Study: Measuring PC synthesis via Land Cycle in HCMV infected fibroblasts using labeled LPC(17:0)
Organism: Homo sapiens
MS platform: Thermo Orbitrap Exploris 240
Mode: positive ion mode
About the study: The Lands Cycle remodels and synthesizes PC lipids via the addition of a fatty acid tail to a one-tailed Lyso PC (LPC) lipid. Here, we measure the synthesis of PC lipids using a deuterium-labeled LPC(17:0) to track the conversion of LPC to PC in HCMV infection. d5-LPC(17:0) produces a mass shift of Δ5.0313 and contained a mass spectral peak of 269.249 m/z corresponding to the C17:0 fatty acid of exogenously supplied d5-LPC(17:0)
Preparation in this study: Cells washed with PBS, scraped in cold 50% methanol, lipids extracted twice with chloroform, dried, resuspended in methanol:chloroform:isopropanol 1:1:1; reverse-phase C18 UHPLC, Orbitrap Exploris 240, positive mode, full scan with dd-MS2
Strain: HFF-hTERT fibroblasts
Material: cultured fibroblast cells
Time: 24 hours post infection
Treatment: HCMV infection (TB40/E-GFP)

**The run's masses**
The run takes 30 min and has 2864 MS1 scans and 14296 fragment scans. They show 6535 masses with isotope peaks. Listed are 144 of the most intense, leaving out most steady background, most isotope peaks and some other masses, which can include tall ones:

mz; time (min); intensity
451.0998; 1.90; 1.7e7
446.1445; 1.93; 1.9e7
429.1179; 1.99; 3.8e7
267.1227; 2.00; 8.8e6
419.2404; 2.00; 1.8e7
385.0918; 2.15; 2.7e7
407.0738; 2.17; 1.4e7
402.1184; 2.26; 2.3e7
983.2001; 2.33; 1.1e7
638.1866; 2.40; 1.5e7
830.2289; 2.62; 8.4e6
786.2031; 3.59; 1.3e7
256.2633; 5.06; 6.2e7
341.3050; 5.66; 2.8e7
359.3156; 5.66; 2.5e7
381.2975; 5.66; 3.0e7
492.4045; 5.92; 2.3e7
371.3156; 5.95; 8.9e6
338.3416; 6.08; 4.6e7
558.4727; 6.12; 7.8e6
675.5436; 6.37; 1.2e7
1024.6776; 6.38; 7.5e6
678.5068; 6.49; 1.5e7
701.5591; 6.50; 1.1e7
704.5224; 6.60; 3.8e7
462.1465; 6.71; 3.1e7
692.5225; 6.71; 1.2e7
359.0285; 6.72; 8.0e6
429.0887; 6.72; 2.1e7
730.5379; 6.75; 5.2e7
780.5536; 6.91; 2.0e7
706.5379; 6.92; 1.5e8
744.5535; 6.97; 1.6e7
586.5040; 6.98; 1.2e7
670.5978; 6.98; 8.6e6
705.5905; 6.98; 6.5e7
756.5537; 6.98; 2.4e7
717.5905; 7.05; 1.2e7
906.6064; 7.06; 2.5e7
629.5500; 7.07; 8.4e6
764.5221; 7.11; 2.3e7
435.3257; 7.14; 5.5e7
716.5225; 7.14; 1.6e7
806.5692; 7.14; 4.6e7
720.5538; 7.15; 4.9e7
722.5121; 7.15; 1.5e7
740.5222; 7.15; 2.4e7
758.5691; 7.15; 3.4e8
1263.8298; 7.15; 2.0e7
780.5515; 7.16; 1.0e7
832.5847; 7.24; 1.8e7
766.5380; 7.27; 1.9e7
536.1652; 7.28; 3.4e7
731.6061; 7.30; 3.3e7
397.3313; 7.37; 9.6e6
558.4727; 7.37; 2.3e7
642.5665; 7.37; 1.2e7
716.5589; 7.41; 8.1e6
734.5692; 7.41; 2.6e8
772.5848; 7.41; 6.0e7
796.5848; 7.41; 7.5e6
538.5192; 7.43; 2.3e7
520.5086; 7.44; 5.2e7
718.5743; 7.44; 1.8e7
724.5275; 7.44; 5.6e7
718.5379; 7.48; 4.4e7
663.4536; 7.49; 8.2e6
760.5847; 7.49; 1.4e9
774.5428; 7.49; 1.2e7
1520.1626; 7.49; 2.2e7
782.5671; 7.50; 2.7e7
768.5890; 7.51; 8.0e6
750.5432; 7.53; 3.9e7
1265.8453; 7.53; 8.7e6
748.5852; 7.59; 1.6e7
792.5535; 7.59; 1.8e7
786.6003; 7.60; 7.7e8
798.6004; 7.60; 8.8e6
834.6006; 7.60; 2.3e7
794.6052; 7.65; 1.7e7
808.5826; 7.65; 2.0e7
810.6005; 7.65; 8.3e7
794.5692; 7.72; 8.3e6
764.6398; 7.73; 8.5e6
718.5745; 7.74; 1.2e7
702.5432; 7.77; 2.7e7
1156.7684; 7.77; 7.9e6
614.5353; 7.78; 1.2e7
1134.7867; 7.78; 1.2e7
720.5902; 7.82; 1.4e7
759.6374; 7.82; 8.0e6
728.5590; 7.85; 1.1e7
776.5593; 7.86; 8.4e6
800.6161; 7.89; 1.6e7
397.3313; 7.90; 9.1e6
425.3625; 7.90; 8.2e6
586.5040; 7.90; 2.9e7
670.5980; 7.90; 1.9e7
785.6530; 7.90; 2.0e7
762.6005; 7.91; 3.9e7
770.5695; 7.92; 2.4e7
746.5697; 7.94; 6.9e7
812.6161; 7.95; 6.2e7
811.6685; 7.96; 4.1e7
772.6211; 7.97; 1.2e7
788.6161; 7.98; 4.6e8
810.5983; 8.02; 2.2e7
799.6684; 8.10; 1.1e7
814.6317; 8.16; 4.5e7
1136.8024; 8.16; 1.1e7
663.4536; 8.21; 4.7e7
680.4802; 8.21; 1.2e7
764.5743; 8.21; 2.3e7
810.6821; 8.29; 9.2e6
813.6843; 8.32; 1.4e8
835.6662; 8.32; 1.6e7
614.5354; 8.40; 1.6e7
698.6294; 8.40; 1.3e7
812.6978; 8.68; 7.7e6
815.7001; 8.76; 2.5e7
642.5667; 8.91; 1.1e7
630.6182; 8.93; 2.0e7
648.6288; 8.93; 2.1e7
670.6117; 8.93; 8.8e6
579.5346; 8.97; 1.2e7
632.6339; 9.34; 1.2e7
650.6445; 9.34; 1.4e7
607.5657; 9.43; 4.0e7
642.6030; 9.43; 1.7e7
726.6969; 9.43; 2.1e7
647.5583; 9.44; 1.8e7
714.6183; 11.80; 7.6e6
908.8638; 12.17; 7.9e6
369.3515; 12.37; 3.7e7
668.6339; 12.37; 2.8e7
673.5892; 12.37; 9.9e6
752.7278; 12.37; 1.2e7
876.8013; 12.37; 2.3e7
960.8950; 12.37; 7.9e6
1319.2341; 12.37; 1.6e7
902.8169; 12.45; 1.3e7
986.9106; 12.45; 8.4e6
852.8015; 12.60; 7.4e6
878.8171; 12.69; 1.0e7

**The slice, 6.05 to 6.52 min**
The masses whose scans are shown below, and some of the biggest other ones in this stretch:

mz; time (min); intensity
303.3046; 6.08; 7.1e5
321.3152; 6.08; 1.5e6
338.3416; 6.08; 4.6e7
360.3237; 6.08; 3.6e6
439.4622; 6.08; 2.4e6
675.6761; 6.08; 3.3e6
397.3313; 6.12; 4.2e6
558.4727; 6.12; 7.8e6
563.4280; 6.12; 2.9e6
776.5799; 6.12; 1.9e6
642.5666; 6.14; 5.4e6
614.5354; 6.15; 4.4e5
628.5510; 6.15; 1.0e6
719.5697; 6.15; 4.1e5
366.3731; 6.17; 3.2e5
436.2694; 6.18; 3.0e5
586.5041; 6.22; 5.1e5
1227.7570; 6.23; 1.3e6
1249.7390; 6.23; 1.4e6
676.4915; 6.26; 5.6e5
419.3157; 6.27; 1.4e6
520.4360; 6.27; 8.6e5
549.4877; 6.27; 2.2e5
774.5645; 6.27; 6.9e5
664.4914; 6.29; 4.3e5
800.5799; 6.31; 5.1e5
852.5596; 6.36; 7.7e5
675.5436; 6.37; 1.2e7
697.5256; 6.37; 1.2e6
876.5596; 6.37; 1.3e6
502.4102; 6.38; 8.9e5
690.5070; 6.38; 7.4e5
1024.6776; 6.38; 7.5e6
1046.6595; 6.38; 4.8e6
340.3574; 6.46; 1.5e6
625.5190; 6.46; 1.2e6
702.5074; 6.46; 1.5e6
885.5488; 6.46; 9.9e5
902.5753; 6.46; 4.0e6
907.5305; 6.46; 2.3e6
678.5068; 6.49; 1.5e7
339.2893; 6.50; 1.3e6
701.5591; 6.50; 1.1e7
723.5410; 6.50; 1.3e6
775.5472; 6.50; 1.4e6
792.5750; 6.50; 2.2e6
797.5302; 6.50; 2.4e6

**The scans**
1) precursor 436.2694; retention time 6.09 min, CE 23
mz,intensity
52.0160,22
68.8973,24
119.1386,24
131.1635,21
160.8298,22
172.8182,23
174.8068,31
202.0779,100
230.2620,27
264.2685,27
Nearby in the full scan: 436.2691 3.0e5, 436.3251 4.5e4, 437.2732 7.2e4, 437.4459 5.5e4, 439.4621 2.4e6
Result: Best ion formula, uncertain: C24H38NO6+. Much of the strong signal is not assigned to this ion.

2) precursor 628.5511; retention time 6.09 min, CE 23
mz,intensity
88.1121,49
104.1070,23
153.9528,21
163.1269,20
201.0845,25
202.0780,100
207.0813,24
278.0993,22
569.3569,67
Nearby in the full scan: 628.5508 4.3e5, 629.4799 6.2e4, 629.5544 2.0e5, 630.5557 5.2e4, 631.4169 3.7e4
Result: Best ion formula, uncertain: C37H74NO6+. A better scan would help confirm this.

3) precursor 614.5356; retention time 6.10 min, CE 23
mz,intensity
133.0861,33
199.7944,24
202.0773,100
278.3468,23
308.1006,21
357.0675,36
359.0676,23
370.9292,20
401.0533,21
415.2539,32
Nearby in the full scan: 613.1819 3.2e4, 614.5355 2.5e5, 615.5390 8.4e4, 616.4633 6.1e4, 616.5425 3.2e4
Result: Best ion formula, uncertain: C36H72NO6+. A better scan would help confirm this. Much of the strong signal is not assigned to this ion.

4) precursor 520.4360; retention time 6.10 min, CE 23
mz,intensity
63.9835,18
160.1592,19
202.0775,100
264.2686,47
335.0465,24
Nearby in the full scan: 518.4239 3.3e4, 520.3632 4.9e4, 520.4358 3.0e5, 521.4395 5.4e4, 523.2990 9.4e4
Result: Best ion formula, uncertain: C32H58NO4+. A better scan would help confirm this.

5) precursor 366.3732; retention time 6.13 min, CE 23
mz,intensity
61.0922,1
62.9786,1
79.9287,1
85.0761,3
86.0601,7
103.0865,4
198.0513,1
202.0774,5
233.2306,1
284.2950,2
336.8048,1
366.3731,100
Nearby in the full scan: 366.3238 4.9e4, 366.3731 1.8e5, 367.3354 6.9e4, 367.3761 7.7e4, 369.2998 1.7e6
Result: Best ion formula, uncertain: C24H48NO+. A better scan would help confirm this.

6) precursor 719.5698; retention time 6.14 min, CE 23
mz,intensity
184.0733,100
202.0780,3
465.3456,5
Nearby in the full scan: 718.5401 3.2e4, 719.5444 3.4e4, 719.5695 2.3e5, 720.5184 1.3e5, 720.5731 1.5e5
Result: Likely formula C39H79N2O7P ([M+H]+, ion C39H80N2O7P+).
Fragment ions:
465.3456 C23H50N2O5P+
184.0733 C5H15NO4P+

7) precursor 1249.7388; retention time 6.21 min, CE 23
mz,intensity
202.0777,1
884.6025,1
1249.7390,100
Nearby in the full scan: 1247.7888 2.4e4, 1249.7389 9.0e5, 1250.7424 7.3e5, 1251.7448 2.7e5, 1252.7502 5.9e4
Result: [M+Na]+ of C60H110N2O23; a weak lead is CCCCCCCCCCCCCC=CC(O)C(COC1OC(CO)C(OC2OC(COC3OC(CO)C(O)C(O)C3NC(C)=O)C(O)C(OC3OC(CO)C(O)C(O)C3O)C2O)C(O)C1O)NC(=O)CCCCCCCCCCCCCCC or something close to it. Likely class: Sphingolipids. Another ion of the same compound would help confirm this.
Fragment ions:
1249.7390 C60H110N2NaO23+ precursor
202.0777 C16H10+•

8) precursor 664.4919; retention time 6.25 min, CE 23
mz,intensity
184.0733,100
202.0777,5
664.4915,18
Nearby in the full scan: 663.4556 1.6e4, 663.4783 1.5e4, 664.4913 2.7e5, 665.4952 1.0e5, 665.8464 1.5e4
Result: Likely the lipid PC 27:0 (C35H70NO8P, [M+H]+).
Fragment ions:
664.4915 C35H71NO8P+ precursor
184.0733 C5H15NO4P+

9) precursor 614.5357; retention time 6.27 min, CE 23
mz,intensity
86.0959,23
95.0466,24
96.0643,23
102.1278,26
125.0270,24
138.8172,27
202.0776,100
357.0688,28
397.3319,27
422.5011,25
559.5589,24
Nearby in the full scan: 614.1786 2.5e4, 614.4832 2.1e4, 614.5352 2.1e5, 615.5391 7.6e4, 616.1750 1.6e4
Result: Ion formula C36H72NO6+; adduct and structure open. A better scan would help confirm this.

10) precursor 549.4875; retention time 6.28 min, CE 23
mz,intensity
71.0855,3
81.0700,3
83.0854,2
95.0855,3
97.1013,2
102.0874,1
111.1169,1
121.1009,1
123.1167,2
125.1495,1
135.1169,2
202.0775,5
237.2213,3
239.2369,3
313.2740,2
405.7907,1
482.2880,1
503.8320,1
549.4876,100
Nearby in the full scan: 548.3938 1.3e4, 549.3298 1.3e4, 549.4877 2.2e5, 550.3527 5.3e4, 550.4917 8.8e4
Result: Best ion formula, uncertain: C35H65O4+.
Fragment ions:
549.4876 C35H65O4+ precursor
313.2740 C19H37O3+
239.2369 C16H31O+
237.2213 C16H29O+
135.1169 C10H15+
123.1167 C9H15+
121.1009 C9H13+
111.1169 C8H15+
97.1013 C7H13+
95.0855 C7H11+
83.0854 C6H11+
81.0700 C6H9+
71.0855 C5H11+

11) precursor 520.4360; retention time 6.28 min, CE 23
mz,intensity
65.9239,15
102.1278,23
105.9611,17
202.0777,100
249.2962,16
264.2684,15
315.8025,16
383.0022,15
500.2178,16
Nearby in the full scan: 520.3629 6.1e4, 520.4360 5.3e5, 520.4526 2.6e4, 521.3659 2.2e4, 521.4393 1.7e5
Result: Ion formula C32H58NO4+; adduct and structure open. A better scan would help confirm this.

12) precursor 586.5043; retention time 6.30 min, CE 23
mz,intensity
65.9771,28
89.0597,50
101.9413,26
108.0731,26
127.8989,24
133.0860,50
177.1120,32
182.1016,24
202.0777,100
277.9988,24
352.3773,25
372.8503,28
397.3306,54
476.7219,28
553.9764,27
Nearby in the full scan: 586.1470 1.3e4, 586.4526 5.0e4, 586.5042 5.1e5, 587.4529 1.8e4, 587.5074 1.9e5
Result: Best ion formula, uncertain: C34H68NO6+.

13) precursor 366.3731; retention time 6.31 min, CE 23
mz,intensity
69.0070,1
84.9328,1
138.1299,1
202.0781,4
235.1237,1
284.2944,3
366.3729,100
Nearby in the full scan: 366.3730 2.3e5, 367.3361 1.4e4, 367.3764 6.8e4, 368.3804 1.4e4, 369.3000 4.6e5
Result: Best ion formula, uncertain: C24H48NO+. A better scan would help confirm this.

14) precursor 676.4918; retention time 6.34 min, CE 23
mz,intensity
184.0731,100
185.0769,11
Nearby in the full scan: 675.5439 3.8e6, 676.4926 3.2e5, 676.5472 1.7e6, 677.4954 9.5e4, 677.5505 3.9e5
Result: Likely formula C36H70NO8P ([M+H]+, ion C36H71NO8P+). Likely class: Glycerophospholipids. The spectrum may be mixed.
Fragment ions:
184.0731 C5H15NO4P+

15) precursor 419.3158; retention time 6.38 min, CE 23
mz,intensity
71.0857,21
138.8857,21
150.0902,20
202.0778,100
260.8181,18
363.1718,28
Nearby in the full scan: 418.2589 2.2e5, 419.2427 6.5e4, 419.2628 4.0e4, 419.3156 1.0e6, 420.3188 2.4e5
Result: Best ion formula, uncertain: C26H43O4+. A better scan would help confirm this.

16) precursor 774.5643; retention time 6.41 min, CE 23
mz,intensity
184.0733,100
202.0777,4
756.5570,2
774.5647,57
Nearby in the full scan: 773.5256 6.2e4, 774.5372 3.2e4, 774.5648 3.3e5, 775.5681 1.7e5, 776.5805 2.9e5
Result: Likely the lipid PC 34:2;O (C42H80NO9P, [M+H]+).
Fragment ions:
774.5647 C42H81NO9P+ precursor
184.0733 C5H15NO4P+

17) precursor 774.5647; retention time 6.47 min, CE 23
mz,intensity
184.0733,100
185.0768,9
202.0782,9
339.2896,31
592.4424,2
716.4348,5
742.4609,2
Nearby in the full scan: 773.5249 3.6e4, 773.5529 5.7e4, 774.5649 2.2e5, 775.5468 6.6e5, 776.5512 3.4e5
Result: Likely the lipid PC 34:2;O (C42H80NO9P, [M+H]+).
Fragment ions:
339.2896 C21H39O3+
184.0733 C5H15NO4P+

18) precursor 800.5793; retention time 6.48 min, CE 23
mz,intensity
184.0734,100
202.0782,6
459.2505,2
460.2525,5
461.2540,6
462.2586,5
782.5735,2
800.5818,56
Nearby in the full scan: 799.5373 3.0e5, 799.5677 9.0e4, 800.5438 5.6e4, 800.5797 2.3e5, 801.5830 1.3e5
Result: Tentatively the lipid PC 36:3;O (C44H82NO9P, [M+H]+).
Fragment ions:
800.5818 C44H83NO9P+ precursor
184.0734 C5H15NO4P+

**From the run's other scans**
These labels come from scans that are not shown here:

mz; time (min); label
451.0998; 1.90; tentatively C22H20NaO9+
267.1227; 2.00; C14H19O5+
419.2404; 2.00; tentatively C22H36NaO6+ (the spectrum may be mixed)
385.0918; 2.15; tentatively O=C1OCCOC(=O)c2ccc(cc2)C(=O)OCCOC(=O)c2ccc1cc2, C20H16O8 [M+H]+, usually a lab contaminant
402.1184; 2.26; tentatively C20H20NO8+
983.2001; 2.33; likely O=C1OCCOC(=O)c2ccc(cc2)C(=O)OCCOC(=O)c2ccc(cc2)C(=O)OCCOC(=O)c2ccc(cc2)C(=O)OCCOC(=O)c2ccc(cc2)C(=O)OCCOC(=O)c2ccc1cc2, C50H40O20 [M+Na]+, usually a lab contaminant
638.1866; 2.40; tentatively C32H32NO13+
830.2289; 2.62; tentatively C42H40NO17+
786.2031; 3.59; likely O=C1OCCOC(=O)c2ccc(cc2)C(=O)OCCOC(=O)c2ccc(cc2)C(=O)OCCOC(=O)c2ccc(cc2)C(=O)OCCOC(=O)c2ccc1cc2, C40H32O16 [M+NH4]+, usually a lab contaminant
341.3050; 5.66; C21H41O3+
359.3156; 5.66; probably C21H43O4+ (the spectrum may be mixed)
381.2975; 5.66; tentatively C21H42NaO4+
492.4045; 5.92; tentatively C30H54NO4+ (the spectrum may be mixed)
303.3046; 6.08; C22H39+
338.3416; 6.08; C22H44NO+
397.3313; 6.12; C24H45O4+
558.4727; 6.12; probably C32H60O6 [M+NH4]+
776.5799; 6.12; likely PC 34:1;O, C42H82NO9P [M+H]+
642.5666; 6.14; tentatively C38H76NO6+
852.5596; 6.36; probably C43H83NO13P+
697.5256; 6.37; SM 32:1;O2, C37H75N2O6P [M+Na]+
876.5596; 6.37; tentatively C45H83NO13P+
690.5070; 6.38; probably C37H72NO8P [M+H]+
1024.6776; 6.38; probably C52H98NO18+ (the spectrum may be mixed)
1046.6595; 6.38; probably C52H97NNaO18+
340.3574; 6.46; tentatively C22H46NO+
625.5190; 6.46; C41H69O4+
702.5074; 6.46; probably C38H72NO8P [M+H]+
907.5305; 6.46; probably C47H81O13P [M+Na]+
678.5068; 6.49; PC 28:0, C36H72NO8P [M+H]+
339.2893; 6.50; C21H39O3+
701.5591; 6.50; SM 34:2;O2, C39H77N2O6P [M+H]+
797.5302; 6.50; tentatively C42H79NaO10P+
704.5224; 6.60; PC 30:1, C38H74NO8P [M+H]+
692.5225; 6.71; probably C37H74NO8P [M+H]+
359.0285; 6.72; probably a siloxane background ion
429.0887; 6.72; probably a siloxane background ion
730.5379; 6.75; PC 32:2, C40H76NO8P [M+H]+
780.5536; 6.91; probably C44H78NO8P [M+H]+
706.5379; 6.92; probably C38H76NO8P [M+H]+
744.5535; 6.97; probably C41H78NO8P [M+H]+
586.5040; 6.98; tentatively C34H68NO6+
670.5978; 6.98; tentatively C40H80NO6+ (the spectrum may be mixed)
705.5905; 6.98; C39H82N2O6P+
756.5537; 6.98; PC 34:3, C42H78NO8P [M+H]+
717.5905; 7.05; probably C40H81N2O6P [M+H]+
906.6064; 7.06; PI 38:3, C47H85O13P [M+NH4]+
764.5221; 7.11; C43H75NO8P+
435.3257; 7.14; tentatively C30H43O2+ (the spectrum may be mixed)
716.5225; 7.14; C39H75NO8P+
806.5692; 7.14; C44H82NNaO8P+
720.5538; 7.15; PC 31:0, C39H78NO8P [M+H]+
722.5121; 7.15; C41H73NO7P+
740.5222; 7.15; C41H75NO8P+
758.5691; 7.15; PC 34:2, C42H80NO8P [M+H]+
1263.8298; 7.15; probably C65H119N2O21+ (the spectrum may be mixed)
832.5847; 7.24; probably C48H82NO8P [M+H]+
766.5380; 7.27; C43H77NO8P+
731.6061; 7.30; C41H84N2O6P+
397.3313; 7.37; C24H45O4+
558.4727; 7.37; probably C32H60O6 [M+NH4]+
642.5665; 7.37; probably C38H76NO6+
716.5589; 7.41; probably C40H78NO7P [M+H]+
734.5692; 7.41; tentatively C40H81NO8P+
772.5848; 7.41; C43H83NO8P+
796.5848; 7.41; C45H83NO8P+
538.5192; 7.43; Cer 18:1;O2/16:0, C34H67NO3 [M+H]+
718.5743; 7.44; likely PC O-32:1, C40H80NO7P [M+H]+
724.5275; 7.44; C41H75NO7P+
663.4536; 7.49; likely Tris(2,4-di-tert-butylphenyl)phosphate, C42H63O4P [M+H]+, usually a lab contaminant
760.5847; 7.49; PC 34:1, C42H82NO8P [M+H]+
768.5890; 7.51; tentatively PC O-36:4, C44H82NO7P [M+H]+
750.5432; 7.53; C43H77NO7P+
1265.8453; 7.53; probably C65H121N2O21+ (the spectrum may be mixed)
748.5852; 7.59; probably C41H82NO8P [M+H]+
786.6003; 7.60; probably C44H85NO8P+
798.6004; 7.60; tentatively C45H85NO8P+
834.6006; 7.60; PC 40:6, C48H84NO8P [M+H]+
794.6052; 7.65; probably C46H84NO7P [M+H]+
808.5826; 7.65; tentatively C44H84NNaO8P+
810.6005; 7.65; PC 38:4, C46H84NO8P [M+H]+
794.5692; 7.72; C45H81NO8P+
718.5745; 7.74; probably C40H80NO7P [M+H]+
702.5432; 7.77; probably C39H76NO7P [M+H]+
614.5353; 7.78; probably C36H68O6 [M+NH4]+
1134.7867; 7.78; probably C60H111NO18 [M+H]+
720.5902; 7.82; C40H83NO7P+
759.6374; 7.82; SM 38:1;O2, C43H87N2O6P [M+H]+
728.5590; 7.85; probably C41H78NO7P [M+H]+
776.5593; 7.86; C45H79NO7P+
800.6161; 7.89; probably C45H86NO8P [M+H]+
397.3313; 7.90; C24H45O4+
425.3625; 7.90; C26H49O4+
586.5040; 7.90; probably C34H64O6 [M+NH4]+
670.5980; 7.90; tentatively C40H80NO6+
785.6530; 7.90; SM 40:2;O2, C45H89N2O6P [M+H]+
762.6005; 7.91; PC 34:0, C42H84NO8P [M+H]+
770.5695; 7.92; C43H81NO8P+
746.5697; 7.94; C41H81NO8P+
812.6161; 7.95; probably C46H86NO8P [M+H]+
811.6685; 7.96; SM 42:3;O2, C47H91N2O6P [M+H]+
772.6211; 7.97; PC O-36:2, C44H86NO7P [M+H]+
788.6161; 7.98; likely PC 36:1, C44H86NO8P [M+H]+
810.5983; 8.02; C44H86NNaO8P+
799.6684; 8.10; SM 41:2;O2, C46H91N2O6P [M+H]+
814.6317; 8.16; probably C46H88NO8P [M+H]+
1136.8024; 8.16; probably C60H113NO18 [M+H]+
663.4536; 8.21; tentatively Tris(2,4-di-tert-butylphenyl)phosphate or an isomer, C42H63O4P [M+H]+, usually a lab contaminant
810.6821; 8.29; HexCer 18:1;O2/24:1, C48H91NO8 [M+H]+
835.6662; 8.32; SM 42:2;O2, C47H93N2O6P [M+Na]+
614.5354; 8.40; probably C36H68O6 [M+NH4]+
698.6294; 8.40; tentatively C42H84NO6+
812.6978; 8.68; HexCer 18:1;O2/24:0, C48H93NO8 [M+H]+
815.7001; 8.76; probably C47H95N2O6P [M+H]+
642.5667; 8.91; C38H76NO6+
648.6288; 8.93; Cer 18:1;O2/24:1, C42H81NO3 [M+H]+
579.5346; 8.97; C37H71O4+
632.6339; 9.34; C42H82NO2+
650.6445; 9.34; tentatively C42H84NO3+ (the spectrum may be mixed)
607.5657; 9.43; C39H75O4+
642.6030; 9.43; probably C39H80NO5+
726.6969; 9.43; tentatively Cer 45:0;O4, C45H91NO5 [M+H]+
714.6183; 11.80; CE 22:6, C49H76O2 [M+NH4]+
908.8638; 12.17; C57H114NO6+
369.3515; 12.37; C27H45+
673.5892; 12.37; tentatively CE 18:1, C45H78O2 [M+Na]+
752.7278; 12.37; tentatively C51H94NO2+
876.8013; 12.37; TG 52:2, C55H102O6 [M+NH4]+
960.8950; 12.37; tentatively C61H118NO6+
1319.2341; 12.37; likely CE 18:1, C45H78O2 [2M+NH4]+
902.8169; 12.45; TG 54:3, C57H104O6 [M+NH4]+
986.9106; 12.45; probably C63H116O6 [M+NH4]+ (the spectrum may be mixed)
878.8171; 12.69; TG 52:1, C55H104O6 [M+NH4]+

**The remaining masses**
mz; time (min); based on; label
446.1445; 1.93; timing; probably [M+NH4]+ of the molecule that gives 451.0998 (tentatively C22H20O9)
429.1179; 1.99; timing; probably [M+H]+ of the molecule that gives 451.0998 (tentatively C22H20O9)
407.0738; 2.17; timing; probably [M+Na]+ of the molecule that gives 385.0918 (C20H16O8), usually a lab contaminant
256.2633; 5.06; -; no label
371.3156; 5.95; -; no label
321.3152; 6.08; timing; probably [M+H-NH3]+ of the molecule that gives 338.3416 (C22H43NO)
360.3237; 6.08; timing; probably [M+Na]+ of the molecule that gives 338.3416 (C22H43NO)
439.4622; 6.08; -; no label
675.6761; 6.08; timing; probably [2M+H]+ of the molecule that gives 338.3416 (C22H43NO)
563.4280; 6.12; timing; probably [M+Na]+ of the molecule that gives 558.4727 (C32H60O6)
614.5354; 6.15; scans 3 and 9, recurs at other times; tentatively C36H72NO6+ (the spectrum may be mixed) (perhaps background, or a peak's tail)
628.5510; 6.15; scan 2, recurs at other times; tentatively C37H74NO6+ (perhaps background, or a peak's tail)
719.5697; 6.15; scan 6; probably C39H79N2O7P [M+H]+
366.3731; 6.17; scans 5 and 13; tentatively C24H48NO+
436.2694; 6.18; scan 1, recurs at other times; tentatively C24H38NO6+ (the spectrum may be mixed) (perhaps background, or a peak's tail)
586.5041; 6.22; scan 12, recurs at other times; tentatively C34H68NO6+ (perhaps background, or a peak's tail)
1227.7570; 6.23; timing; probably [M+H]+ of the molecule that gives 1249.7390 (C60H110N2O23)
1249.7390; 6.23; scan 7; tentatively CCCCCCCCCCCCCC=CC(O)C(COC1OC(CO)C(OC2OC(COC3OC(CO)C(O)C(O)C3NC(C)=O)C(O)C(OC3OC(CO)C(O)C(O)C3O)C2O)C(O)C1O)NC(=O)CCCCCCCCCCCCCCC or an isomer, C60H110N2O23 [M+Na]+
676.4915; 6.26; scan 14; probably C36H70NO8P [M+H]+ (the spectrum may be mixed)
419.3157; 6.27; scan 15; tentatively C26H43O4+
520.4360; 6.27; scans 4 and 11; tentatively C32H58NO4+
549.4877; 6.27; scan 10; tentatively C35H65O4+
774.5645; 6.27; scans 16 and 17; likely PC 34:2;O, C42H80NO9P [M+H]+
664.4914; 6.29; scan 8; likely PC 27:0, C35H70NO8P [M+H]+
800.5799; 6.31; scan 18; tentatively PC 36:3;O, C44H82NO9P [M+H]+
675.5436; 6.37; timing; probably [M+H]+ of the molecule that gives 697.5256 (SM 32:1;O2)
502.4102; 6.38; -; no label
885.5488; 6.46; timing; probably [M+H]+ of the molecule that gives 907.5305 (C47H81O13P)
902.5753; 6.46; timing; probably [M+NH4]+ of the molecule that gives 907.5305 (C47H81O13P)
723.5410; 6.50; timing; probably [M+Na]+ of the molecule that gives 701.5591 (SM 34:2;O2)
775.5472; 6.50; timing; probably [M+H]+ of the molecule that gives 797.5302 (tentatively C42H79O10P)
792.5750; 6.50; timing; probably [M+NH4]+ of the molecule that gives 797.5302 (tentatively C42H79O10P)
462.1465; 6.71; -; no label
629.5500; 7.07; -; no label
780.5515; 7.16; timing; probably [M+Na]+ of the molecule that gives 758.5691 (PC 34:2)
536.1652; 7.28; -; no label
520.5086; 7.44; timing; probably [M+H-H2O]+ of the molecule that gives 538.5192 (Cer 18:1;O2/16:0)
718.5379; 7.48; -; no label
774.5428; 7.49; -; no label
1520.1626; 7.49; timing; probably [2M+H]+ of the molecule that gives 760.5847 (PC 34:1)
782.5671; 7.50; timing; probably [M+Na]+ of the molecule that gives 760.5847 (PC 34:1)
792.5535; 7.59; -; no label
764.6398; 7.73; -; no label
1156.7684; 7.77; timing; probably [M+Na]+ of the molecule that gives 1134.7867 (C60H111NO18)
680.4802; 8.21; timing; probably [M+NH4]+ of the molecule that gives 663.4536 (tentatively Tris(2,4-di-tert-butylphenyl)phosphate or an isomer), usually a lab contaminant
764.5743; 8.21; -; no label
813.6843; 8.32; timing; probably [M+H]+ of the molecule that gives 835.6662 (SM 42:2;O2)
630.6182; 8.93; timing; probably [M+H-H2O]+ of the molecule that gives 648.6288 (Cer 18:1;O2/24:1)
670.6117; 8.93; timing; probably [M+Na]+ of the molecule that gives 648.6288 (Cer 18:1;O2/24:1)
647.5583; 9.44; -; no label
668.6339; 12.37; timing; probably [M+NH4]+ of the molecule that gives 1319.2341 (likely CE 18:1)
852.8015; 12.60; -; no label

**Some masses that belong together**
- At 1.90 min, 3 masses probably come from one molecule, C22H20O9: 451.0998 [M+Na]+, 429.1179 [M+H]+ and 446.1445 [M+NH4]+.
- At 2.15 min, 2 masses probably come from one molecule, tentatively O=C1OCCOC(=O)c2ccc(cc2)C(=O)OCCOC(=O)c2ccc1cc2 (C20H16O8), usually a lab contaminant: 385.0918 [M+H]+ and 407.0738 [M+Na]+.
- At 6.08 min, 4 masses probably come from one molecule, C22H43NO: 338.3416 [M+H]+, 360.3237 [M+Na]+, 675.6761 [2M+H]+ and 321.3152 [M+H-NH3]+.
- At 6.12 min, 2 masses probably come from one molecule, C32H60O6: 558.4727 [M+NH4]+ and 563.4280 [M+Na]+.
- At 6.23 min, 2 masses probably come from one molecule, tentatively CCCCCCCCCCCCCC=CC(O)C(COC1OC(CO)C(OC2OC(COC3OC(CO)C(O)C(O)C3NC(C)=O)C(O)C(OC3OC(CO)C(O)C(O)C3O)C2O)C(O)C1O)NC(=O)CCCCCCCCCCCCCCC or an isomer (C60H110N2O23): 1249.7390 [M+Na]+ and 1227.7570 [M+H]+.
- At 6.37 min, 2 masses probably come from one molecule, SM 32:1;O2 (C37H75N2O6P): 697.5256 [M+Na]+ and 675.5436 [M+H]+.
- At 6.46 min, 3 masses probably come from one molecule, C47H81O13P: 907.5305 [M+Na]+, 885.5488 [M+H]+ and 902.5753 [M+NH4]+.
- At 6.50 min, 2 masses probably come from one molecule, SM 34:2;O2 (C39H77N2O6P): 701.5591 [M+H]+ and 723.5410 [M+Na]+.
- At 6.50 min, 3 masses probably come from one molecule, C42H79O10P: 797.5302 [M+Na]+, 775.5472 [M+H]+ and 792.5750 [M+NH4]+.
- At 7.15 min, 2 masses probably come from one molecule, PC 34:2 (C42H80NO8P): 758.5691 [M+H]+ and 780.5515 [M+Na]+.
- At 7.43 min, 2 masses probably come from one molecule, Cer 18:1;O2/16:0 (C34H67NO3): 538.5192 [M+H]+ and 520.5086 [M+H-H2O]+.
- At 7.49 min, 3 masses probably come from one molecule, PC 34:1 (C42H82NO8P): 760.5847 [M+H]+, 782.5671 [M+Na]+ and 1520.1626 [2M+H]+.
- At 7.78 min, 2 masses probably come from one molecule, C60H111NO18: 1134.7867 [M+H]+ and 1156.7684 [M+Na]+.
- At 8.21 min, 2 masses probably come from one molecule, tentatively Tris(2,4-di-tert-butylphenyl)phosphate or an isomer (C42H63O4P), usually a lab contaminant: 663.4536 [M+H]+ and 680.4802 [M+NH4]+.
- At 8.32 min, 2 masses probably come from one molecule, SM 42:2;O2 (C47H93N2O6P): 835.6662 [M+Na]+ and 813.6843 [M+H]+.
- At 8.93 min, 3 masses probably come from one molecule, Cer 18:1;O2/24:1 (C42H81NO3): 648.6288 [M+H]+, 670.6117 [M+Na]+ and 630.6182 [M+H-H2O]+.
- At 12.37 min, 2 masses probably come from one molecule, likely CE 18:1 (C45H78O2): 1319.2341 [2M+NH4]+ and 668.6339 [M+NH4]+.